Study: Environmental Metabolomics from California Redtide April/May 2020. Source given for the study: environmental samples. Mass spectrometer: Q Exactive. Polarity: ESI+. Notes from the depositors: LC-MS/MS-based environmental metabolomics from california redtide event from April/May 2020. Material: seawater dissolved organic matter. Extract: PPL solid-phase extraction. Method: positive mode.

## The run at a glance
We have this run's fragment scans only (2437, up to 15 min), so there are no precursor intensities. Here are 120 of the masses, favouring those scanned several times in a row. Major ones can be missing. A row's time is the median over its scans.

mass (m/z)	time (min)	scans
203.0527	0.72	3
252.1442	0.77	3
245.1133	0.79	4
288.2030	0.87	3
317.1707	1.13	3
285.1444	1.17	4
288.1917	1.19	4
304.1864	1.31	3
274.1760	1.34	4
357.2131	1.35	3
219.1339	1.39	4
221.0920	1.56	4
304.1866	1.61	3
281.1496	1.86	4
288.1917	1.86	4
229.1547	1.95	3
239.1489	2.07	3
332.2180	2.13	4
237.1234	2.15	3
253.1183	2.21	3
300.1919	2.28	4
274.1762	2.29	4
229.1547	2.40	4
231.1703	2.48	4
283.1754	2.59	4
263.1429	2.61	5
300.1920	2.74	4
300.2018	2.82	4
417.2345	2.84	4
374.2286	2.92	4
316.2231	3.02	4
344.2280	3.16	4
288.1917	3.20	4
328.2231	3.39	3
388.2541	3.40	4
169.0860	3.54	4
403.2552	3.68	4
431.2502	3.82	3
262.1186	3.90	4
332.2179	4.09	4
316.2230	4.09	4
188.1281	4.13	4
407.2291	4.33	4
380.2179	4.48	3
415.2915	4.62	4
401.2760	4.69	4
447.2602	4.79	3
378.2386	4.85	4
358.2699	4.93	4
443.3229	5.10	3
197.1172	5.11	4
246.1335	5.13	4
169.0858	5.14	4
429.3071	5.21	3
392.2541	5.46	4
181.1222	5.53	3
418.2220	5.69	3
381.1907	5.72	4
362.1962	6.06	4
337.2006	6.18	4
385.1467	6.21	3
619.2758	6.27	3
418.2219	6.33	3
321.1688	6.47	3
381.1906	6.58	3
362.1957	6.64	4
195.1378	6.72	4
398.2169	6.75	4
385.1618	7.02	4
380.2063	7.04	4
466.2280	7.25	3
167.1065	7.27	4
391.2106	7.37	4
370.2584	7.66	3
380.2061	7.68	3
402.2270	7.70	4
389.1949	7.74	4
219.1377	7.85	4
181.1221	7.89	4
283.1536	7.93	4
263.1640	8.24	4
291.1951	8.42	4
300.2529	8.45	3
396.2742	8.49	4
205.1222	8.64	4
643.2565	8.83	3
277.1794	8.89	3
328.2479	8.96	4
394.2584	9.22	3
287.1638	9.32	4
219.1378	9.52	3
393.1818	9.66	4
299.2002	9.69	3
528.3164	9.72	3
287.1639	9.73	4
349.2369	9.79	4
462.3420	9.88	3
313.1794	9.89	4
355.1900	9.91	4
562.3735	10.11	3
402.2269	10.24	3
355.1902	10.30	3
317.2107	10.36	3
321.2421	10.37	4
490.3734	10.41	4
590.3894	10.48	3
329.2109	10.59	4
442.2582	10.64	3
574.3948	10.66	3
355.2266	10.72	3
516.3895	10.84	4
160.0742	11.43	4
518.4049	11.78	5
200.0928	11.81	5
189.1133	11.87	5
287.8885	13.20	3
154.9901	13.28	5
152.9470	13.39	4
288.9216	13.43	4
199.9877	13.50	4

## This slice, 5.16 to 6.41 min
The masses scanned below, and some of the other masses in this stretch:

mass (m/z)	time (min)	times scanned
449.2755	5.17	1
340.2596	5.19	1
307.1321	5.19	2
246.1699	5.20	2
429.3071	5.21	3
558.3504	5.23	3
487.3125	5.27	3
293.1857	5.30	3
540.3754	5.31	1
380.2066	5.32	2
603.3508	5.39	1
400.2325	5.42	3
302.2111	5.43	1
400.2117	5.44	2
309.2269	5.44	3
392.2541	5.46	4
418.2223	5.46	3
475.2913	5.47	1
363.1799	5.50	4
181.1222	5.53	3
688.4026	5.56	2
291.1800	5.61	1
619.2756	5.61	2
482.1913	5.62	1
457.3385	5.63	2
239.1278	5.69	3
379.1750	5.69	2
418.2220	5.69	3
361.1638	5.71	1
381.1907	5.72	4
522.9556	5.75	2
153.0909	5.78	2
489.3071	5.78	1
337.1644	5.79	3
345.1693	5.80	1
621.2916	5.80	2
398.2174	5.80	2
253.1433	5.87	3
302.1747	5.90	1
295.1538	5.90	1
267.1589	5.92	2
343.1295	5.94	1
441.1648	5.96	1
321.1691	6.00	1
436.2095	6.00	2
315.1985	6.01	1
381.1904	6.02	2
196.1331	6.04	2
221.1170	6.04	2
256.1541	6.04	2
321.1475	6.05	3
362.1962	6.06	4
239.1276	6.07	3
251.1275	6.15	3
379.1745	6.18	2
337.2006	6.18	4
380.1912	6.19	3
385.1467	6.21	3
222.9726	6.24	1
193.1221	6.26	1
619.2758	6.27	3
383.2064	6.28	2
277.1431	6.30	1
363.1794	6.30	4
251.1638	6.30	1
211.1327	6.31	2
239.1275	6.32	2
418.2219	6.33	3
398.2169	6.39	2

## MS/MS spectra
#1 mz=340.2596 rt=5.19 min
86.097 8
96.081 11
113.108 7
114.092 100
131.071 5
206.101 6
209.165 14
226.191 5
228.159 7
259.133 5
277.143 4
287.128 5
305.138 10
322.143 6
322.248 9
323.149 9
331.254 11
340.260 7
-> C18H34N3O3+; most likely C18H33N3O3 as [M+H]+. No structure assigned.
Peaks:
  86.097 C5H12N+
  96.081 C6H10N+
  113.108 C6H13N2+
  114.092 C6H12NO+
  131.071 C6H11O3+
  209.165 C12H21N2O+
  226.191 C12H24N3O+
  228.159 C12H22NO3+
  322.248 C18H32N3O2+ (H2O lost)
  340.260 C18H34N3O3+ precursor
Structure candidates for C18H33N3O3 [M+H]+, most likely first:
  O=C1CCCCCNC(=O)CCCCCNC(=O)CCCCCN1 25%
  other 75%

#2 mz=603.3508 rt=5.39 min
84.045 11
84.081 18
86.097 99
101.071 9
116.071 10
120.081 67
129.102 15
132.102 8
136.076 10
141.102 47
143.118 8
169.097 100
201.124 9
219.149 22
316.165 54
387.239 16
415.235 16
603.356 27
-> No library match. Formula: undetermined. By mass alone: 169.097 C8H13N2O2+, 143.118 C7H15N2O+, 141.102 C7H13N2O+, 136.076 C8H10NO+, 132.102 C6H14NO2+, 129.102 C6H13N2O+, 120.081 C8H10N+, 116.071 C5H10NO2+, 101.071 C4H9N2O+, 86.097 C5H12N+, 84.081 C5H10N+, 84.045 C4H6NO+. Often a marker: 120.081 (phenylalanine immonium), 86.097 (leucine or isoleucine immonium), 84.081 (lysine or pipecolate immonium); isomers are possible.

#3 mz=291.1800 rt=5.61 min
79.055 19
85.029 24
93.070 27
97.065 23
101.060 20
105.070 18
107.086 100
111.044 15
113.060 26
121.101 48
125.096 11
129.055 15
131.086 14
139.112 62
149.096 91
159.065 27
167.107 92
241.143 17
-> C14H27O6+; most likely C14H26O6 as [M+H]+. No structure assigned.
Peaks:
  79.055 C6H7+
  85.029 C4H5O2+
  93.070 C7H9+
  97.065 C6H9O+
  101.060 C5H9O2+
  105.070 C8H9+
  107.086 C8H11+
  111.044 C6H7O2+
  113.060 C6H9O2+
  121.101 C9H13+
  125.096 C8H13O+
  129.055 C6H9O3+
  131.086 C10H11+
  139.112 C9H15O+
  149.096 C10H13O+
  159.065 C7H11O4+
  241.143 C13H21O4+

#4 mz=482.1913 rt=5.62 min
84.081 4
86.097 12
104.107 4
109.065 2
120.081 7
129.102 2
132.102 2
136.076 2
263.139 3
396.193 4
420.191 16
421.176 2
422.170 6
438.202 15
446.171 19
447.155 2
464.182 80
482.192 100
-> C25H28N3O7+; most likely C25H27N3O7 as [M+H]+. No structure assigned. Class: Tetrapyrroles and derivatives.
Peaks:
  84.081 C5H10N+
  86.097 C5H12N+
  104.107 C5H14NO+
  120.081 C8H10N+
  396.193 C22H26N3O4+ (C3H2O3 lost)
  420.191 C24H26N3O4+ (CH2O3 lost)
  422.170 C23H24N3O5+ (C2H4O2 lost)
  438.202 C24H28N3O5+ (CO2 lost)
  446.171 C25H24N3O5+ (2 H2O lost)
  464.182 C25H26N3O6+ (H2O lost)
  482.192 C25H28N3O7+ precursor

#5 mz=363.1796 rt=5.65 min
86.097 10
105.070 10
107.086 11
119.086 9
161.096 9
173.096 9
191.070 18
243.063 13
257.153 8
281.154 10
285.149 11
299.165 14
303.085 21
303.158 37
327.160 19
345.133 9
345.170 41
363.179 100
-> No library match. Formula: undetermined. Losses from the precursor: H2O to 345.170, 2 H2O to 327.160, C2H4O2 to 303.158, CH2O2 + H2O to 299.165. By mass alone: 119.086 C9H11+, 107.086 C8H11+, 105.070 C8H9+, 86.097 C5H12N+. Often a marker: 86.097 (leucine or isoleucine immonium); isomers are possible.

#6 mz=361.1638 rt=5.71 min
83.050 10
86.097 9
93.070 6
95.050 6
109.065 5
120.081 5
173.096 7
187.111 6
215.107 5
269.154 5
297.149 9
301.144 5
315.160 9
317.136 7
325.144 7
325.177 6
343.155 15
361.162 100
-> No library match. Formula: undetermined. Losses from the precursor: H2O to 343.155, 2 H2O to 325.144, CH2O2 to 315.160, CH2O2 + H2O to 297.149. By mass alone: 120.081 C8H10N+, 109.065 C7H9O+, 95.050 C6H7O+, 93.070 C7H9+, 86.097 C5H12N+, 83.050 C5H7O+. Often a marker: 120.081 (phenylalanine immonium), 86.097 (leucine or isoleucine immonium); isomers are possible.

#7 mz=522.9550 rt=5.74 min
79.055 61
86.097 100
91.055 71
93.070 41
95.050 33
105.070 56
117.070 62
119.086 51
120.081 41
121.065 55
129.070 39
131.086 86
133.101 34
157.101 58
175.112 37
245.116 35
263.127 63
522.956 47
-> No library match. Formula: undetermined. By mass alone: 157.101 C12H13+, 133.101 C10H13+, 131.086 C10H11+, 129.070 C10H9+, 121.065 C8H9O+, 120.081 C8H10N+, 119.086 C9H11+, 117.070 C9H9+, 105.070 C8H9+, 95.050 C6H7O+, 93.070 C7H9+, 91.055 C7H7+, 86.097 C5H12N+, 79.055 C6H7+. Often a marker: 120.081 (phenylalanine immonium), 91.055 (benzyl or tropylium), 86.097 (leucine or isoleucine immonium); isomers are possible.

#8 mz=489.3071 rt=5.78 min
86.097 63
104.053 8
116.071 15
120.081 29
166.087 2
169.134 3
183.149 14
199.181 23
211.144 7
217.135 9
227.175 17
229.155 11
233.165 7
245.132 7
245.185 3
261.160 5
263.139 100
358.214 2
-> Best ion formula, uncertain: C26H41N4O5+. The call may need more than this one scan.
Peaks:
  86.097 C5H12N+
  116.071 C5H10NO2+
  120.081 C8H10N+
  183.149 C10H19N2O+
  199.181 C11H23N2O+
  211.144 C11H19N2O2+
  227.175 C12H23N2O2+
  229.155 C11H21N2O3+
  233.165 C14H21N2O+
  245.132 C19H17+
  261.160 C15H21N2O2+
  263.139 C14H19N2O3+

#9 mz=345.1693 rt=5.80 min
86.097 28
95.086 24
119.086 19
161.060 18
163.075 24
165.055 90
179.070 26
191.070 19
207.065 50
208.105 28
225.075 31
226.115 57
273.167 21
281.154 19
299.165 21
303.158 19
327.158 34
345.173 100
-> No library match. Formula: undetermined. Losses from the precursor: C2H2O to 303.158, CH2O2 to 299.165, CH2O2 + H2O to 281.154. By mass alone: 119.086 C9H11+, 95.086 C7H11+, 86.097 C5H12N+. Often a marker: 86.097 (leucine or isoleucine immonium); isomers are possible.

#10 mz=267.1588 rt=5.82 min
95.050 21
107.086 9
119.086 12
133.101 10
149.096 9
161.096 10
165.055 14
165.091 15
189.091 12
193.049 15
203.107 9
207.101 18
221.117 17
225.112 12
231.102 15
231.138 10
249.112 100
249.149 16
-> The ion is C15H23O4+.
Peaks:
  95.050 C6H7O+
  107.086 C8H11+
  119.086 C9H11+
  133.101 C10H13+
  149.096 C10H13O+
  161.096 C11H13O+
  165.055 C9H9O3+
  165.091 C10H13O2+
  189.091 C12H13O2+
  203.107 C13H15O2+
  207.101 C12H15O3+ (C3H8O lost)
  221.117 C13H17O3+ (C2H6O lost)
  225.112 C12H17O4+ (C3H6 lost)
  231.138 C15H19O2+ (2 H2O lost)
  249.149 C15H21O3+ (H2O lost)

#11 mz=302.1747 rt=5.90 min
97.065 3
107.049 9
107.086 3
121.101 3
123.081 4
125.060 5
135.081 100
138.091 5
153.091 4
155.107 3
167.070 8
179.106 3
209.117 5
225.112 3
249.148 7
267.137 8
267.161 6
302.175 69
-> C18H24NO3+; most likely C18H20O3 as [M+NH4]+. No structure assigned. Class: Benzene and substituted derivatives.
Peaks:
  107.049 C7H7O+
  123.081 C8H11O+
  125.060 C7H9O2+
  135.081 C9H11O+
  167.070 C9H11O3+
  209.117 C12H17O3+ (C6H7N lost)
  249.148 C15H21O3+ (C3H3N lost)
  302.175 C18H24NO3+ precursor

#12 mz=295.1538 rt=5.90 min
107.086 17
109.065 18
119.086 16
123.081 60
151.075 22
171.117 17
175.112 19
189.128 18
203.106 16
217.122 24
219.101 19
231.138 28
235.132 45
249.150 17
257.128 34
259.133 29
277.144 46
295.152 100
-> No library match. Formula: undetermined. Losses from the precursor: H2O to 277.144, 2 H2O to 259.133, CH2O2 to 249.150, CH2O2 + H2O to 231.138. By mass alone: 171.117 C13H15+, 123.081 C8H11O+, 119.086 C9H11+, 109.065 C7H9O+, 107.086 C8H11+.

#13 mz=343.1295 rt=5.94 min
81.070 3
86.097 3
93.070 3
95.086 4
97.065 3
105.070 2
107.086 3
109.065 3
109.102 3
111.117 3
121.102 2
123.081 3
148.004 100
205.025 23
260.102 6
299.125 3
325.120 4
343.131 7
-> C13H24N2NaO5S+; most likely C13H24N2O5S as [M+Na]+. No structure assigned. Class: Carboxylic acids and derivatives.
Peaks:
  205.025 C4H10N2NaO4S+
  343.131 C13H24N2NaO5S+ precursor
Structure candidates for C13H24N2O5S [M+Na]+, most likely first:
  CCCCCCC=CC(=O)NCC(=O)NCCS(=O)(=O)O (in silico) 15%
  other 85%

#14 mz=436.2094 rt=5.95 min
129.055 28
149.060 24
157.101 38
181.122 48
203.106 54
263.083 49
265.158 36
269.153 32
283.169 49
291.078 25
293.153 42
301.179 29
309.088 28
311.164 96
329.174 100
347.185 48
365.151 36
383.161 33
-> Likely calcium adduct ion: CaC17H36N2O8+.

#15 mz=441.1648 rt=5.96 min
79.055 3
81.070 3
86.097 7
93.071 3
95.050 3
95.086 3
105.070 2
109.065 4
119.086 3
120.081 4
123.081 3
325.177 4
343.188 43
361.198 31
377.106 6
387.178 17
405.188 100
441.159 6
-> C20H31ClNaO7+; most likely C20H31ClO7 as [M+Na]+. No structure assigned.
Peaks:
  343.188 C19H28NaO4+ (CH3ClO3 lost)
  361.198 C19H30NaO5+ (CHClO2 lost)
  405.188 C20H30NaO7+ (HCl lost)

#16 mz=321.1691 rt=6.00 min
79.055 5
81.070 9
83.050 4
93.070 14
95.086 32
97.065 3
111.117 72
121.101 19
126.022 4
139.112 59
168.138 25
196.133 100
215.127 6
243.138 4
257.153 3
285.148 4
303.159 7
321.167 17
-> Best ion formula, uncertain: C18H25O5+.
Peaks:
  79.055 C6H7+
  81.070 C6H9+
  93.070 C7H9+
  95.086 C7H11+
  111.117 C8H15+
  121.101 C9H13+
  139.112 C9H15O+
  215.127 C11H19O4+
  303.159 C18H23O4+ (H2O lost)
  321.167 C18H25O5+ precursor

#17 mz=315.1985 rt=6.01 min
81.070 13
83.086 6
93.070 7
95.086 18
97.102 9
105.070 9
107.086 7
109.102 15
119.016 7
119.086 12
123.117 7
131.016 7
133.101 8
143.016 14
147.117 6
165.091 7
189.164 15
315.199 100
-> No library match. Tentative formulas, best first: C17H31O3S+ 0.55. Assuming C17H31O3S+: fragment formulas: 189.164 C14H21+, 165.091 C10H13O2+, 147.117 C11H15+, 143.016 C6H7O2S+, 133.101 C10H13+, 131.016 C5H7O2S+, 123.117 C9H15+, 119.086 C9H11+, 119.016 C4H7O2S+, 109.102 C8H13+, 107.086 C8H11+, 105.070 C8H9+, 97.102 C7H13+, 95.086 C7H11+, 93.070 C7H9+, 83.086 C6H11+, 81.070 C6H9+.

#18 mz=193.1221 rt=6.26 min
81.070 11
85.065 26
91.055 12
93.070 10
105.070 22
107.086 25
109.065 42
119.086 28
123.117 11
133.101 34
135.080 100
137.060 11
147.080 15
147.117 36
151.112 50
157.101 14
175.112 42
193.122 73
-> The ion is C12H17O2+.
Peaks:
  81.070 C6H9+
  85.065 C5H9O+
  91.055 C7H7+
  93.070 C7H9+
  105.070 C8H9+ (C4H8O2 lost)
  107.086 C8H11+ (C4H6O2 lost)
  109.065 C7H9O+ (C5H8O lost)
  119.086 C9H11+ (C3H6O2 lost)
  123.117 C9H15+ (C3H2O2 lost)
  133.101 C10H13+ (C2H4O2 lost)
  135.080 C9H11O+ (C3H6O lost)
  137.060 C8H9O2+ (C4H8 lost)
  147.080 C10H11O+ (C2H6O lost)
  147.117 C11H15+ (CH2O2 lost)
  151.112 C10H15O+ (C2H2O lost)
  157.101 C12H13+ (2 H2O lost)
  175.112 C12H15O+ (H2O lost)
  193.122 C12H17O2+ precursor

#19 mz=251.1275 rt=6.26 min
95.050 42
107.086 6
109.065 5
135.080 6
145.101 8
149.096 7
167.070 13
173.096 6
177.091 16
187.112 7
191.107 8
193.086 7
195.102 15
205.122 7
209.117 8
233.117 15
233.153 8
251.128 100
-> C14H19O4+; most likely C14H18O4 as [M+H]+. No structure assigned.
Peaks:
  95.050 C6H7O+
  107.086 C8H11+
  109.065 C7H9O+
  135.080 C9H11O+
  145.101 C11H13+
  149.096 C10H13O+
  167.070 C9H11O3+ (C5H8O lost)
  173.096 C12H13O+ (C2H6O3 lost)
  177.091 C11H13O2+ (C3H6O2 lost)
  187.112 C13H15O+ (CH2O2 + H2O lost)
  191.107 C12H15O2+ (C2H4O2 lost)
  193.086 C11H13O3+ (C3H6O lost)
  195.102 C11H15O3+ (C3H4O lost)
  205.122 C13H17O2+ (CH2O2 lost)
  209.117 C12H17O3+ (C2H2O lost)
  233.117 C14H17O3+ (H2O lost)
  251.128 C14H19O4+ precursor

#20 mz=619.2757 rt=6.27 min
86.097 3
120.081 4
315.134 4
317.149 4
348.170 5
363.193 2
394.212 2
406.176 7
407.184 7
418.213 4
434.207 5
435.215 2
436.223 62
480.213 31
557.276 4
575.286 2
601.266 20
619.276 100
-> C33H39N4O8+; most likely C33H38N4O8 as [M+H]+. No structure assigned. Class: Tetrapyrroles and derivatives.
Peaks:
  86.097 C5H12N+
  120.081 C8H10N+
  315.134 C17H19N2O4+
  317.149 C17H21N2O4+
  348.170 C21H22N3O2+
  406.176 C23H24N3O4+
  407.184 C23H25N3O4+•
  418.213 C25H28N3O3+
  434.207 C25H28N3O4+
  436.223 C25H30N3O4+
  480.213 C26H30N3O6+
  557.276 C32H37N4O5+ (CH2O3 lost)
  601.266 C33H37N4O7+ (H2O lost)
  619.276 C33H39N4O8+ precursor

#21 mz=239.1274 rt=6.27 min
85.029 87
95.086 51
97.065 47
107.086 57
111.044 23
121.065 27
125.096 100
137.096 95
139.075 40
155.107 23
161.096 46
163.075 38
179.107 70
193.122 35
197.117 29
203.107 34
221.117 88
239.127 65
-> C13H19O4+; most likely C13H18O4 as [M+H]+. No structure assigned.
Peaks:
  85.029 C4H5O2+
  95.086 C7H11+
  97.065 C6H9O+
  107.086 C8H11+
  111.044 C6H7O2+
  121.065 C8H9O+
  125.096 C8H13O+
  137.096 C9H13O+
  139.075 C8H11O2+
  155.107 C9H15O2+ (C4H4O2 lost)
  161.096 C11H13O+ (C2H6O3 lost)
  163.075 C10H11O2+ (C3H8O2 lost)
  179.107 C11H15O2+ (C2H4O2 lost)
  193.122 C12H17O2+ (CH2O2 lost)
  197.117 C11H17O3+ (C2H2O lost)
  203.107 C13H15O2+ (2 H2O lost)
  221.117 C13H17O3+ (H2O lost)
  239.127 C13H19O4+ precursor

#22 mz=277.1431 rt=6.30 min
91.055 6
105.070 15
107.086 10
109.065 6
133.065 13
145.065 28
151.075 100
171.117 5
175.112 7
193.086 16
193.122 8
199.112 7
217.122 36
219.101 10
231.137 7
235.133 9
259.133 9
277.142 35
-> The ion is C16H21O4+.
Peaks:
  91.055 C7H7+
  105.070 C8H9+
  107.086 C8H11+
  109.065 C7H9O+
  133.065 C9H9O+
  145.065 C10H9O+
  151.075 C9H11O2+
  171.117 C13H15+
  175.112 C12H15O+
  193.086 C11H13O3+ (C5H8O lost)
  193.122 C12H17O2+ (C4H4O2 lost)
  199.112 C14H15O+ (C2H6O3 lost)
  217.122 C14H17O2+ (C2H4O2 lost)
  219.101 C13H15O3+ (C3H6O lost)
  231.137 C15H19O2+ (CH2O2 lost)
  235.133 C14H19O3+ (C2H2O lost)
  259.133 C16H19O3+ (H2O lost)
  277.142 C16H21O4+ precursor

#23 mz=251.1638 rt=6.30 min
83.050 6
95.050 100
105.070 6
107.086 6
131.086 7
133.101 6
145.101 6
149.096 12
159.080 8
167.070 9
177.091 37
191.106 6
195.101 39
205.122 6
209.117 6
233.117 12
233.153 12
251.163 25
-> The ion is C15H23O3+.
Peaks:
  83.050 C5H7O+
  95.050 C6H7O+
  105.070 C8H9+
  107.086 C8H11+
  131.086 C10H11+
  133.101 C10H13+
  145.101 C11H13+
  149.096 C10H13O+
  167.070 C9H11O3+ (C6H12 lost)
  177.091 C11H13O2+ (C4H10O lost)
  191.106 C12H15O2+ (C3H8O lost)
  195.101 C11H15O3+ (C4H8 lost)
  205.122 C13H17O2+ (C2H6O lost)
  209.117 C12H17O3+ (C3H6 lost)
  233.153 C15H21O2+ (H2O lost)
  251.163 C15H23O3+ precursor

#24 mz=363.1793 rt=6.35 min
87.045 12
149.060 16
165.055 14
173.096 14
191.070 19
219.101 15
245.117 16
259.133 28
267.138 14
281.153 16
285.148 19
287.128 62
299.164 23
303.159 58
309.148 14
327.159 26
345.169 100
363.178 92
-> The ion is C20H27O6+.
Peaks:
  87.045 C4H7O2+
  149.060 C9H9O2+
  165.055 C9H9O3+
  173.096 C12H13O+
  191.070 C11H11O3+
  219.101 C13H15O3+
  245.117 C15H17O3+
  259.133 C16H19O3+
  267.138 C18H19O2+
  281.153 C19H21O2+
  285.148 C18H21O3+ (C2H6O3 lost)
  287.128 C17H19O4+ (C3H8O2 lost)
  299.164 C19H23O3+ (CH2O2 + H2O lost)
  303.159 C18H23O4+ (C2H4O2 lost)
  309.148 C20H21O3+ (3 H2O lost)
  327.159 C20H23O4+ (2 H2O lost)
  345.169 C20H25O5+ (H2O lost)
  363.178 C20H27O6+ precursor

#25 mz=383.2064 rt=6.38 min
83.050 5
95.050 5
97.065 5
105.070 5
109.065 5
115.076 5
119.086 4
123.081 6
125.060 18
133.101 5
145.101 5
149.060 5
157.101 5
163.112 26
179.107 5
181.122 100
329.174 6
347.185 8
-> Best ion formula, uncertain: C20H31O7+.
Peaks:
  83.050 C5H7O+
  95.050 C6H7O+
  97.065 C6H9O+
  105.070 C8H9+
  109.065 C7H9O+
  115.076 C6H11O2+
  119.086 C9H11+
  123.081 C8H11O+
  125.060 C7H9O2+
  133.101 C10H13+
  145.101 C11H13+
  149.060 C9H9O2+
  157.101 C12H13+
  163.112 C11H15O+
  179.107 C11H15O2+
  181.122 C11H17O2+
  329.174 C20H25O4+ (3 H2O lost)
  347.185 C20H27O5+ (2 H2O lost)

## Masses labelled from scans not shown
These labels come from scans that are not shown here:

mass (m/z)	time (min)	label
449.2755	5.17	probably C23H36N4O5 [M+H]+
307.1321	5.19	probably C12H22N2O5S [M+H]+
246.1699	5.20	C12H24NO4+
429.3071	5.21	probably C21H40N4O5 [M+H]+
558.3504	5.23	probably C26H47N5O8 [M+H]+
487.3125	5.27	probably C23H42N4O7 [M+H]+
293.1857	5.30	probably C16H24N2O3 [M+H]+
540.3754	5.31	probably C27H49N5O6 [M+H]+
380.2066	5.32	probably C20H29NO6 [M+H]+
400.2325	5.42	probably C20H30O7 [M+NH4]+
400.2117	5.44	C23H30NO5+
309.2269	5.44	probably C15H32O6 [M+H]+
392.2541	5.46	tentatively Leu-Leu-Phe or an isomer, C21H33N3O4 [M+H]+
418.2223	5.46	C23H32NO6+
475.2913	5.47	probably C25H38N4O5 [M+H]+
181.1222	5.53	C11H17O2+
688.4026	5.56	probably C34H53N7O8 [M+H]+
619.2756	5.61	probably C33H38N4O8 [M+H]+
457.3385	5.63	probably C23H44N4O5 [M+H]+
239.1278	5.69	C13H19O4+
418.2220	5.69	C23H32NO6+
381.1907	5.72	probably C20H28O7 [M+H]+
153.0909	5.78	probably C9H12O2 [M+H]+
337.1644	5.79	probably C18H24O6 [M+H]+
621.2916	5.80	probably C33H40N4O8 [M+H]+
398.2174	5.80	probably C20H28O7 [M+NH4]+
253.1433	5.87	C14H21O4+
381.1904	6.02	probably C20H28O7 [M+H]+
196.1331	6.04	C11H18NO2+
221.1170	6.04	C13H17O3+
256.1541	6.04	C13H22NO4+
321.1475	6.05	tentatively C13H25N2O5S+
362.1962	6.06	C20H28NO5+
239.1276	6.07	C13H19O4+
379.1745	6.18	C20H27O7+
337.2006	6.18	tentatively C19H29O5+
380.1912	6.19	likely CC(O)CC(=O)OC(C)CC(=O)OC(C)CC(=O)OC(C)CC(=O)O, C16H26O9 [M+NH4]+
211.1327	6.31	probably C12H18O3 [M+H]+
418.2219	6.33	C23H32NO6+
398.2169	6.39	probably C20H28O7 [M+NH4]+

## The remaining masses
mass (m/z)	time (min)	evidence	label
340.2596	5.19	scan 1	probably C18H33N3O3 [M+H]+
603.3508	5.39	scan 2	unlabelled
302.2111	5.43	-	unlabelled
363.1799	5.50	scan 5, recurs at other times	unlabelled (perhaps background, or a peak's tail)
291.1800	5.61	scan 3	probably C14H26O6 [M+H]+
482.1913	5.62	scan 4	probably C25H27N3O7 [M+H]+
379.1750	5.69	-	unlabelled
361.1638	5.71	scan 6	unlabelled
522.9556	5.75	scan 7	unlabelled
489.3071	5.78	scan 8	tentatively C26H41N4O5+
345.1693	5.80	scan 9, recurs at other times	unlabelled (perhaps background, or a peak's tail)
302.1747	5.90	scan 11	probably C18H20O3 [M+NH4]+
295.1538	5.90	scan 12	unlabelled
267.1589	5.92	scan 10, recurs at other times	C15H23O4+ (perhaps background, or a peak's tail)
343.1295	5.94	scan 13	probably C13H24N2O5S [M+Na]+
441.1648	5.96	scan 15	probably C20H31ClO7 [M+Na]+
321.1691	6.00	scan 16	tentatively C18H25O5+
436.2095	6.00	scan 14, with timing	probably [M+NH4]+ of the molecule that gives 441.1648 (C20H31ClO7)
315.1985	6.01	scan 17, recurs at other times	unlabelled (perhaps background, or a peak's tail)
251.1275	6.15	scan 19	probably C14H18O4 [M+H]+
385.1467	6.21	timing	probably [M+Na]+ of the molecule that gives 380.1912 (C16H26O9)
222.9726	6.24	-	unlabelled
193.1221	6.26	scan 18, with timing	probably [M+H-H2O]+ of the molecule that gives 211.1327 (C12H18O3)
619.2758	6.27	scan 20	probably C33H38N4O8 [M+H]+
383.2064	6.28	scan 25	tentatively C20H31O7+
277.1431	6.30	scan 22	C16H21O4+
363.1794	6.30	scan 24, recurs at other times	C20H27O6+ (perhaps background, or a peak's tail)
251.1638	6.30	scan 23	C15H23O3+
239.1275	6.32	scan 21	probably C13H18O4 [M+H]+

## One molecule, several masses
- At 5.96 min, 2 masses probably come from one molecule, C20H31ClO7: 441.1648 [M+Na]+ and 436.2095 [M+NH4]+.
- At 6.19 min, 2 masses probably come from one molecule, likely CC(O)CC(=O)OC(C)CC(=O)OC(C)CC(=O)OC(C)CC(=O)O (C16H26O9): 380.1912 [M+NH4]+ and 385.1467 [M+Na]+.
- At 6.31 min, 2 masses probably come from one molecule, C12H18O3: 211.1327 [M+H]+ and 193.1221 [M+H-H2O]+.